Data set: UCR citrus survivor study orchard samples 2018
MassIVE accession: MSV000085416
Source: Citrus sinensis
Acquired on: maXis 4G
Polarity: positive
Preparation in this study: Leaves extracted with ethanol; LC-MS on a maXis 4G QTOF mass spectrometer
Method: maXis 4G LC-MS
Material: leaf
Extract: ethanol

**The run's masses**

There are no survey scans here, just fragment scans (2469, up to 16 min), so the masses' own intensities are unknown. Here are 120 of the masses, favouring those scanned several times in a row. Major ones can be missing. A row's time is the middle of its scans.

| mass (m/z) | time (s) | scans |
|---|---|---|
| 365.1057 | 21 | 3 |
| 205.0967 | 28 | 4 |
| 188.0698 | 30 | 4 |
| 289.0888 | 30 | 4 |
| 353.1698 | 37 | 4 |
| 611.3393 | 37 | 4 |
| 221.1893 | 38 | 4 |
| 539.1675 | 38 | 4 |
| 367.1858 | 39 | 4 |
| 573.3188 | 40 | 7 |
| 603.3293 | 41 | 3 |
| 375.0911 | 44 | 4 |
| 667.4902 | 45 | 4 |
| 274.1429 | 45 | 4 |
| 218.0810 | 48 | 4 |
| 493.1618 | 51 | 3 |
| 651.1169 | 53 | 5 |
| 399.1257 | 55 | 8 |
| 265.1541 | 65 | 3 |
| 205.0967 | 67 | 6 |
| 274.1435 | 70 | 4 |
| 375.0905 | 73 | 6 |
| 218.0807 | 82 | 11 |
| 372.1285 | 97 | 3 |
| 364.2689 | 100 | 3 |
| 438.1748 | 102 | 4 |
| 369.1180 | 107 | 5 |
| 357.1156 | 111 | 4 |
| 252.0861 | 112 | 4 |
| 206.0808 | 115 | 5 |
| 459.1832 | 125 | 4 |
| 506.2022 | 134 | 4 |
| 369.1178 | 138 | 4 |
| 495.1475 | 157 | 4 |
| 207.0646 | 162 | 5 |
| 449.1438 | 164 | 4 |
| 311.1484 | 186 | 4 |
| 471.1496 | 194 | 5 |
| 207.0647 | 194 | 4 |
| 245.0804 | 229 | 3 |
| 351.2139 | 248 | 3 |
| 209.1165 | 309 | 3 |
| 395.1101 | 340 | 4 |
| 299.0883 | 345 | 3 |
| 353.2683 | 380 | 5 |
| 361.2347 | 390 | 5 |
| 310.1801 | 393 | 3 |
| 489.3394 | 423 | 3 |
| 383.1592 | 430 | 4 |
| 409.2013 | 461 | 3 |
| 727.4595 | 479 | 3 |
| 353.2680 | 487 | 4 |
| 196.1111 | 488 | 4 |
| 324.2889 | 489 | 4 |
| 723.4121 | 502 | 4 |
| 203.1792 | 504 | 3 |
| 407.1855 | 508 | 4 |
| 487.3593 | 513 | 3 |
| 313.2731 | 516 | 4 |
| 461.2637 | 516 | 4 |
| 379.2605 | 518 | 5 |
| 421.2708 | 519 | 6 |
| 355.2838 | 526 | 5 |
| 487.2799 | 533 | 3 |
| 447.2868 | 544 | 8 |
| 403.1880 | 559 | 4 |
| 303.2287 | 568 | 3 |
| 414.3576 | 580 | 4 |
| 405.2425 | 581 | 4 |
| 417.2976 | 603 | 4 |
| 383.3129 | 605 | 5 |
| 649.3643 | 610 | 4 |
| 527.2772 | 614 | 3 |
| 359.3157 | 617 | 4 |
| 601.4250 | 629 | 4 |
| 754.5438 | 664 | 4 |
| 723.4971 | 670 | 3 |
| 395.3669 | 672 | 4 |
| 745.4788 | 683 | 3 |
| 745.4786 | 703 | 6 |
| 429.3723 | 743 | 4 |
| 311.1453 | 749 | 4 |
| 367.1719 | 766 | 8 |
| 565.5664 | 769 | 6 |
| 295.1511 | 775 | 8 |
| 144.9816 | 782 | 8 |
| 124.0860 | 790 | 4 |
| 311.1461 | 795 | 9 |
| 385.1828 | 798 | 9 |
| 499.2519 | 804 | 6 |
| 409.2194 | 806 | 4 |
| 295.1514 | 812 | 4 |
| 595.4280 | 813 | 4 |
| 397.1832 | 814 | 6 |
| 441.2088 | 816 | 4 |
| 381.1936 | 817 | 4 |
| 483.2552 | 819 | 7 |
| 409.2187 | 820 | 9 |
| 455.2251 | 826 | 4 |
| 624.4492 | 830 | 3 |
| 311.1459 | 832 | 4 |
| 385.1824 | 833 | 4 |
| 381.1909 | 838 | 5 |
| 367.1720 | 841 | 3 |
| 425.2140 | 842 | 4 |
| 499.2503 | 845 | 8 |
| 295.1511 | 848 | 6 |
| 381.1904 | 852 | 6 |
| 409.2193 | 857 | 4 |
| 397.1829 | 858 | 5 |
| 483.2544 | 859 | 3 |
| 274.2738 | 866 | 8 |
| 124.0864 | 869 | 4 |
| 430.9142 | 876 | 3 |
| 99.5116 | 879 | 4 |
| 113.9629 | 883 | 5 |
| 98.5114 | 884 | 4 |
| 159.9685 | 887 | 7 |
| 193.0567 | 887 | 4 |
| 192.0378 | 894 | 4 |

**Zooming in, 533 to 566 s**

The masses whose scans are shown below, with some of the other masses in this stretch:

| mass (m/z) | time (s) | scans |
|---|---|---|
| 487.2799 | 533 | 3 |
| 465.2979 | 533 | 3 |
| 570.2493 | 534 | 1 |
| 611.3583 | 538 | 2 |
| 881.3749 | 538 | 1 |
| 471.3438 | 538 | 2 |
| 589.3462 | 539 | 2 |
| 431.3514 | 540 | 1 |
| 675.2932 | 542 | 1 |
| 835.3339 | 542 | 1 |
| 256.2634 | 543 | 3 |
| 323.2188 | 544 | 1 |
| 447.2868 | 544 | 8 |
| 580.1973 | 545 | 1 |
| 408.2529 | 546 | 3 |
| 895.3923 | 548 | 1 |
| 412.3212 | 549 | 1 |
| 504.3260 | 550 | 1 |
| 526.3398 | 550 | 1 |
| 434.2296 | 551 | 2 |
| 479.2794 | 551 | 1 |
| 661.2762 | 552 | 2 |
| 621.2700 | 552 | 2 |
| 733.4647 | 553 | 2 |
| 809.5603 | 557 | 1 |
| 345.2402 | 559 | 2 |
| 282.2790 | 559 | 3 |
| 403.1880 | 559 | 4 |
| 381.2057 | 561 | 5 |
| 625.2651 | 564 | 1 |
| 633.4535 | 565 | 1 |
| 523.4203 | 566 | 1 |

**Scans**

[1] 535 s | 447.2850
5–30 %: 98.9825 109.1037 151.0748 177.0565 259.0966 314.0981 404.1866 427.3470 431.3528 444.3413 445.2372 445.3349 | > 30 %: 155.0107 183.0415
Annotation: Best ion formula, uncertain: C25H39N2O5+. A better scan would help confirm this.

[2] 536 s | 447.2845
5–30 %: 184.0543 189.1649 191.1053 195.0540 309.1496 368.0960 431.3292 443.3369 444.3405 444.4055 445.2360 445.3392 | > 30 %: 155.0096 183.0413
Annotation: Best ion formula, uncertain: C25H39N2O5+. A better scan would help confirm this.

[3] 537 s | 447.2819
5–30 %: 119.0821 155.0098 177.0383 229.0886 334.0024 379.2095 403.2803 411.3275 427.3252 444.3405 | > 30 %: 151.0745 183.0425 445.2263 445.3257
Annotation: Best ion formula, uncertain: C25H39N2O5+. A better scan would help confirm this.

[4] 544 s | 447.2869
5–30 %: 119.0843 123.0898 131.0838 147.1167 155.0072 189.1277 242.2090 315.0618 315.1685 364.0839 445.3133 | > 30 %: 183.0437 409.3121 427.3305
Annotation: Low-mass fragments fit 147.1167 C11H15+, 119.0843 C9H11+. Formula: undetermined. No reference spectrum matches.

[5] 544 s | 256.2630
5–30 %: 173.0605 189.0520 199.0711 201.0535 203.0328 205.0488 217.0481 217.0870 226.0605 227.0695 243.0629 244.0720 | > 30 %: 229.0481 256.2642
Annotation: Best ion formula, uncertain: C16H34NO+. The call may need more than this one scan. Some main peaks are unassigned, so the spectrum may be mixed.

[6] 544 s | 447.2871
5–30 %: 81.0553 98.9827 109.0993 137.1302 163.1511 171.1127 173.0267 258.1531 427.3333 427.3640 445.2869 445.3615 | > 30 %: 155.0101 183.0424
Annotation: Best ion formula, uncertain: C23H44O6P+. This ion alone may not settle the call.

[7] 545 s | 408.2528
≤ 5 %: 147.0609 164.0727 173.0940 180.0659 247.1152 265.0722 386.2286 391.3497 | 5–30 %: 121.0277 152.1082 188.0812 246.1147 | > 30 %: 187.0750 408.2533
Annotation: Best ion formula, uncertain: C26H34NO3+. A better scan would help confirm this.
Annotated peaks: 408.2533 precursor | 187.0750 C12H11O2+ | 173.0940 C12H13O+ | 121.0277 C7H5O2+

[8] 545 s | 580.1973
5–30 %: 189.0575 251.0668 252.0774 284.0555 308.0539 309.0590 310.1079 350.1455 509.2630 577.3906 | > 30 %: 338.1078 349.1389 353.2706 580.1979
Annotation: Best ion formula, uncertain: C34H30NO8+. A better scan would help confirm this.

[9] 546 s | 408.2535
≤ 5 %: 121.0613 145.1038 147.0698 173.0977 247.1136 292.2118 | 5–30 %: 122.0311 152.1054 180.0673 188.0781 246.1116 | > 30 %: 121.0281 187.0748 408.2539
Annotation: Best ion formula, uncertain: C26H34NO3+. A better scan would help confirm this.
Annotated peaks: 408.2539 precursor | 246.1116 C14H16NO3+ | 187.0748 C12H11O2+ | 152.1054 C9H14NO+ | 121.0281 C7H5O2+

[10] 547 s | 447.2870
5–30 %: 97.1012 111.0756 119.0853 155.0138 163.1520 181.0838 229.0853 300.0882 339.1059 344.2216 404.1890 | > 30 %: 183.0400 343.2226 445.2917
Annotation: Low-mass fragments fit 119.0853 C9H11+, 97.1012 C7H13+. Formula: undetermined. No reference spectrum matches.

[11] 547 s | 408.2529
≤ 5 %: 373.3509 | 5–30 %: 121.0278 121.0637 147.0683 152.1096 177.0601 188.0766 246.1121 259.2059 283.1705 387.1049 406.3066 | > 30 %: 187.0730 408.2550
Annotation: Formula: undetermined. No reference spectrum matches.

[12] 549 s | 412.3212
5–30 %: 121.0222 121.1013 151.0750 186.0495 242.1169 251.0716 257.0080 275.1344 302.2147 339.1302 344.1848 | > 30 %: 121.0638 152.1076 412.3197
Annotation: Ion formula C27H42NO2+; adduct and structure open.
Annotated peaks: 412.3197 precursor | 242.1169 C15H16NO2+ | 151.0750 C9H11O2+ | 121.1013 C9H13+ | 121.0638 C8H9O+

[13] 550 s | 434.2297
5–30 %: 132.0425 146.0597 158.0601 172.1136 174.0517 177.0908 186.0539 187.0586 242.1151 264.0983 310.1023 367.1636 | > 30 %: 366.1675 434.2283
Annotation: Best ion formula, uncertain: C23H28N7O2+. A better scan would help confirm this.
Annotated peaks: 434.2283 precursor | 367.1636 C22H19N6+ | 310.1023 C14H12N7O2+ | 264.0983 C13H10N7+ | 186.0539 C11H8NO2+ | 177.0908 C11H13O2+ | 158.0601 C10H8NO+ | 146.0597 C9H8NO+ | 132.0425 C6H4N4+•
Structure candidates for C23H27N7O2 [M+H]+, most likely first: CC(=O)c1cc2cnc(Nc3ccc(N4CCNCC4)cn3)nc2n(C2CCCC2)c1=O 0.24 | something else 0.76

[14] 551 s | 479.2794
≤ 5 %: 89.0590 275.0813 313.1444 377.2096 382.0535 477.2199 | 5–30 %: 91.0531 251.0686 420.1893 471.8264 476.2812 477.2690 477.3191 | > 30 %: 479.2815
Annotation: Low-mass fragments fit 91.0531 C7H7+, 89.0590 C4H9O2+. Formula: undetermined. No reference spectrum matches.

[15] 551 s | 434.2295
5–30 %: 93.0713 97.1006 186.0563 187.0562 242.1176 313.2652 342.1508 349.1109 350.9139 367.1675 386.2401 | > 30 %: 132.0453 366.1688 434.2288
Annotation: Best ion formula, uncertain: C23H28N7O2+.

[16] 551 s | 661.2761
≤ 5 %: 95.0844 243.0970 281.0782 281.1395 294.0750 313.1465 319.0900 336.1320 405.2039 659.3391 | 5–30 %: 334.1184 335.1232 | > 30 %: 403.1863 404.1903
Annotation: C39H42NaO8+; most likely C39H42O8 as [M+Na]+. No structure assigned. A better scan would help confirm this.
Annotated peaks: 335.1232 C19H20NaO4+ | 334.1184 C21H18O4+•

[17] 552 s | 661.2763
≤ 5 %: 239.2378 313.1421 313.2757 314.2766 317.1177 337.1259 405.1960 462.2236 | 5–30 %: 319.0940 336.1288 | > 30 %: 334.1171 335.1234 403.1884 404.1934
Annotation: C39H42NaO8+; most likely C39H42O8 as [M+Na]+. No structure assigned.
Annotated peaks: 335.1234 C19H20NaO4+ | 313.1421 C19H21O4+

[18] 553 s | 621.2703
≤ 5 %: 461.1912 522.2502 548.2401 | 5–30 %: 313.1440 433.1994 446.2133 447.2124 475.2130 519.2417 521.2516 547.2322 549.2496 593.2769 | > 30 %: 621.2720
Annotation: Neutral losses: C6H10O4 to 475.2130. Formula: undetermined. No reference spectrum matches.

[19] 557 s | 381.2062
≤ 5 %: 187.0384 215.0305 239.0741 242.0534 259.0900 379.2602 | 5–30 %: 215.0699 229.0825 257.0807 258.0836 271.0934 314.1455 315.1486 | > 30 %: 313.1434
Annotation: C24H29O4+; most likely C24H28O4 as [M+H]+. No structure assigned. Class: Coumarins and derivatives.
Annotated peaks: 313.1434 C19H21O4+ (C5H8 lost) | 271.0934 C16H15O4+ | 257.0807 C15H13O4+ | 215.0699 C13H11O3+ | 187.0384 C11H7O3+
Structure candidates for C24H28O4 [M+H]+, most likely first: Ponfolin, C=CC(C)(C)Oc1c2c(c(C(C)(C)C=C)c3oc(=O)ccc13)OC(C)(C)C=C2 0.48 | Clausarin, C=CC(C)(C)c1cc2c(O)c3c(c(C(C)(C)C=C)c2oc1=O)OC(C)(C)C=C3 0.06 | something else 0.46

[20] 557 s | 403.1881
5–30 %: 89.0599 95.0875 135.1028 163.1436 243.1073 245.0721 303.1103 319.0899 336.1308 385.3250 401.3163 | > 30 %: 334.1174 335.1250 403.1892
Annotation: Best ion formula, uncertain: C24H28NaO4+. A better scan would help confirm this.

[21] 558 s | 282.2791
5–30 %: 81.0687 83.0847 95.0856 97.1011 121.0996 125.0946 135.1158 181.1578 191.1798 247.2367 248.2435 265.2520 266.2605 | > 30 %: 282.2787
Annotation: Tentatively the lipid FA 18:1 amide (C18H35NO, [M+H]+).
Annotated peaks: 282.2787 precursor | 265.2520 C18H33O+ (NH3 lost) | 181.1578 C12H21O+ | 135.1158 C10H15+ | 125.0946 C8H13O+ | 121.0996 C9H13+ | 97.1011 C7H13+ | 95.0856 C7H11+ | 83.0847 C6H11+ | 81.0687 C6H9+

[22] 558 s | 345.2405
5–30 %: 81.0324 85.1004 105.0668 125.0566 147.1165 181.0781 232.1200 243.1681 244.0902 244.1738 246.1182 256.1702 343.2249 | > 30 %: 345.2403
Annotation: Best ion formula, uncertain: C20H34NaO3+. A better scan would help confirm this.

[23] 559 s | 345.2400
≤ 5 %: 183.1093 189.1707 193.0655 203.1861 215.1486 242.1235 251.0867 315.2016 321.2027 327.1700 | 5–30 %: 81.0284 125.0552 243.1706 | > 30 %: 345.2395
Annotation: Best ion formula, uncertain: C20H34NaO3+. A better scan would help confirm this.

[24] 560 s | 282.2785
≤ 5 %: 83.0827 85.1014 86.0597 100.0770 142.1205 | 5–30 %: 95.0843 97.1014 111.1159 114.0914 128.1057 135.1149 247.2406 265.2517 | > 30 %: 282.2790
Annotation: Tentatively the lipid FA 18:1 amide (C18H35NO, [M+H]+).
Annotated peaks: 282.2790 precursor | 265.2517 C18H33O+ (NH3 lost) | 247.2406 C18H31+ (H2O + NH3 lost) | 128.1057 C7H14NO+ | 114.0914 C6H12NO+ | 111.1159 C8H15+ | 97.1014 C7H13+ | 95.0843 C7H11+ | 86.0597 C4H8NO+ | 85.1014 C6H13+

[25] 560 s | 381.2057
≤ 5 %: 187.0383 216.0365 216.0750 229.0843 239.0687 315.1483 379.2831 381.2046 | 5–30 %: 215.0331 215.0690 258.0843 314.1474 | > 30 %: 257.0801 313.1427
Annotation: C24H29O4+; most likely C24H28O4 as [M+H]+. No structure assigned. Class: Coumarins and derivatives.
Annotated peaks: 381.2046 precursor | 313.1427 C19H21O4+ (C5H8 lost) | 257.0801 C15H13O4+ | 215.0690 C13H11O3+ | 215.0331 C12H7O4+
Structure candidates for C24H28O4 [M+H]+, most likely first: Ponfolin, C=CC(C)(C)Oc1c2c(c(C(C)(C)C=C)c3oc(=O)ccc13)OC(C)(C)C=C2 0.48 | Clausarin, C=CC(C)(C)c1cc2c(O)c3c(c(C(C)(C)C=C)c2oc1=O)OC(C)(C)C=C3 0.06 | something else 0.46

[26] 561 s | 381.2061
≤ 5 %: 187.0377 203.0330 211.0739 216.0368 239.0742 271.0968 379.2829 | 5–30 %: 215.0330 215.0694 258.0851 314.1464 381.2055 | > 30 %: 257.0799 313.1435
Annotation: C24H29O4+; most likely C24H28O4 as [M+H]+. No structure assigned. Class: Coumarins and derivatives.
Annotated peaks: 381.2055 precursor | 313.1435 C19H21O4+ (C5H8 lost) | 257.0799 C15H13O4+ | 215.0694 C13H11O3+ | 215.0330 C12H7O4+
Structure candidates for C24H28O4 [M+H]+, most likely first: Ponfolin, C=CC(C)(C)Oc1c2c(c(C(C)(C)C=C)c3oc(=O)ccc13)OC(C)(C)C=C2 0.48 | Clausarin, C=CC(C)(C)c1cc2c(O)c3c(c(C(C)(C)C=C)c2oc1=O)OC(C)(C)C=C3 0.06 | something else 0.46

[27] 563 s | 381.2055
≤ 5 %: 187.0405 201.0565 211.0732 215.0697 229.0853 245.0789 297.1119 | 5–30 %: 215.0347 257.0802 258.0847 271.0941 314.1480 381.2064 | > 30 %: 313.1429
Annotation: C24H29O4+; most likely C24H28O4 as [M+H]+. No structure assigned. Class: Coumarins and derivatives.
Annotated peaks: 381.2064 precursor | 313.1429 C19H21O4+ (C5H8 lost) | 297.1119 C18H17O4+ (C6H12 lost) | 271.0941 C16H15O4+ | 257.0802 C15H13O4+
Structure candidates for C24H28O4 [M+H]+, most likely first: Ponfolin, C=CC(C)(C)Oc1c2c(c(C(C)(C)C=C)c3oc(=O)ccc13)OC(C)(C)C=C2 0.48 | Clausarin, C=CC(C)(C)c1cc2c(O)c3c(c(C(C)(C)C=C)c2oc1=O)OC(C)(C)C=C3 0.06 | something else 0.46

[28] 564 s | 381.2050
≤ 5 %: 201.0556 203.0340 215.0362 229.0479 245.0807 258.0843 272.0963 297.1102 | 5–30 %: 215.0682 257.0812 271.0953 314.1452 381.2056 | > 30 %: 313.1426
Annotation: C24H29O4+; most likely C24H28O4 as [M+H]+. No structure assigned. Class: Coumarins and derivatives.
Annotated peaks: 381.2056 precursor | 313.1426 C19H21O4+ (C5H8 lost) | 297.1102 C18H17O4+ (C6H12 lost) | 271.0953 C16H15O4+ | 257.0812 C15H13O4+ | 229.0479 C13H9O4+ | 215.0682 C13H11O3+ | 203.0340 C11H7O4+
Structure candidates for C24H28O4 [M+H]+, most likely first: Ponfolin, C=CC(C)(C)Oc1c2c(c(C(C)(C)C=C)c3oc(=O)ccc13)OC(C)(C)C=C2 0.48 | Clausarin, C=CC(C)(C)c1cc2c(O)c3c(c(C(C)(C)C=C)c2oc1=O)OC(C)(C)C=C3 0.06 | something else 0.46

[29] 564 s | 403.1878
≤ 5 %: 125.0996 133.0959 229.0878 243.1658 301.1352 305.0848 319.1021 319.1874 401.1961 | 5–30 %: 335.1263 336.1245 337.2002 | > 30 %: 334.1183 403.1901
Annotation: Low-mass fragments fit 133.0959 C5H13N2O2+. Formula: undetermined. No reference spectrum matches.

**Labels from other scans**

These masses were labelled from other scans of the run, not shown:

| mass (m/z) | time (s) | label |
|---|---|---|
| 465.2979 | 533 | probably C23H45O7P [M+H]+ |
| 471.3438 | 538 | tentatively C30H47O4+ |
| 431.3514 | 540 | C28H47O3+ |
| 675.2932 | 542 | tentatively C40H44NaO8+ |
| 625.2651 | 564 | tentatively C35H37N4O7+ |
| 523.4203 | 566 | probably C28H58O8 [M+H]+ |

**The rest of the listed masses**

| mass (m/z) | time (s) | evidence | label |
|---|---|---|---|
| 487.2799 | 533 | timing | probably [M+Na]+ of the molecule that gives 465.2979 (C23H45O7P) |
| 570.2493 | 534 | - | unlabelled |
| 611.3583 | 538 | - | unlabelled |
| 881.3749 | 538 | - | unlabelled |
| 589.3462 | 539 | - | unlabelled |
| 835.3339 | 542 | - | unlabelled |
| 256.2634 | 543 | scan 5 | tentatively C16H34NO+ (the spectrum may be mixed) |
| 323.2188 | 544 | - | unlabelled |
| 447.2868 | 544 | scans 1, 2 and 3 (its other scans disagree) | tentatively C25H39N2O5+ |
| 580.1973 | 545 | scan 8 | tentatively C34H30NO8+ |
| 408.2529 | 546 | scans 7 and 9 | tentatively C26H34NO3+ |
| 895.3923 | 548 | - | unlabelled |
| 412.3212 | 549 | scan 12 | C27H42NO2+ |
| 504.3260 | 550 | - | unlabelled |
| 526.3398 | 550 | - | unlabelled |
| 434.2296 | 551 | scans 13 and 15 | tentatively C23H28N7O2+ |
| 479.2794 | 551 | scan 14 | unlabelled |
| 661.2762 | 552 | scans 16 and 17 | probably C39H42O8 [M+Na]+ |
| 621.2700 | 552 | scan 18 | unlabelled |
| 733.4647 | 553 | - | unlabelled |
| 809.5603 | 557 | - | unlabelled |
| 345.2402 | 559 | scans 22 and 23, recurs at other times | tentatively C20H34NaO3+ (perhaps background, or a peak's tail) |
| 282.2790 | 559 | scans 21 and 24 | tentatively FA 18:1 amide, C18H35NO [M+H]+, usually a lab contaminant |
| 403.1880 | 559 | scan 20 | tentatively C24H28NaO4+ |
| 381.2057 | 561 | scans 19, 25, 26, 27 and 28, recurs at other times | probably C24H28O4 [M+H]+ (perhaps background, or a peak's tail) |
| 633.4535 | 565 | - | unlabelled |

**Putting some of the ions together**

- At 533 s, 2 masses probably come from one molecule, C23H45O7P: 465.2979 [M+H]+ and 487.2799 [M+Na]+.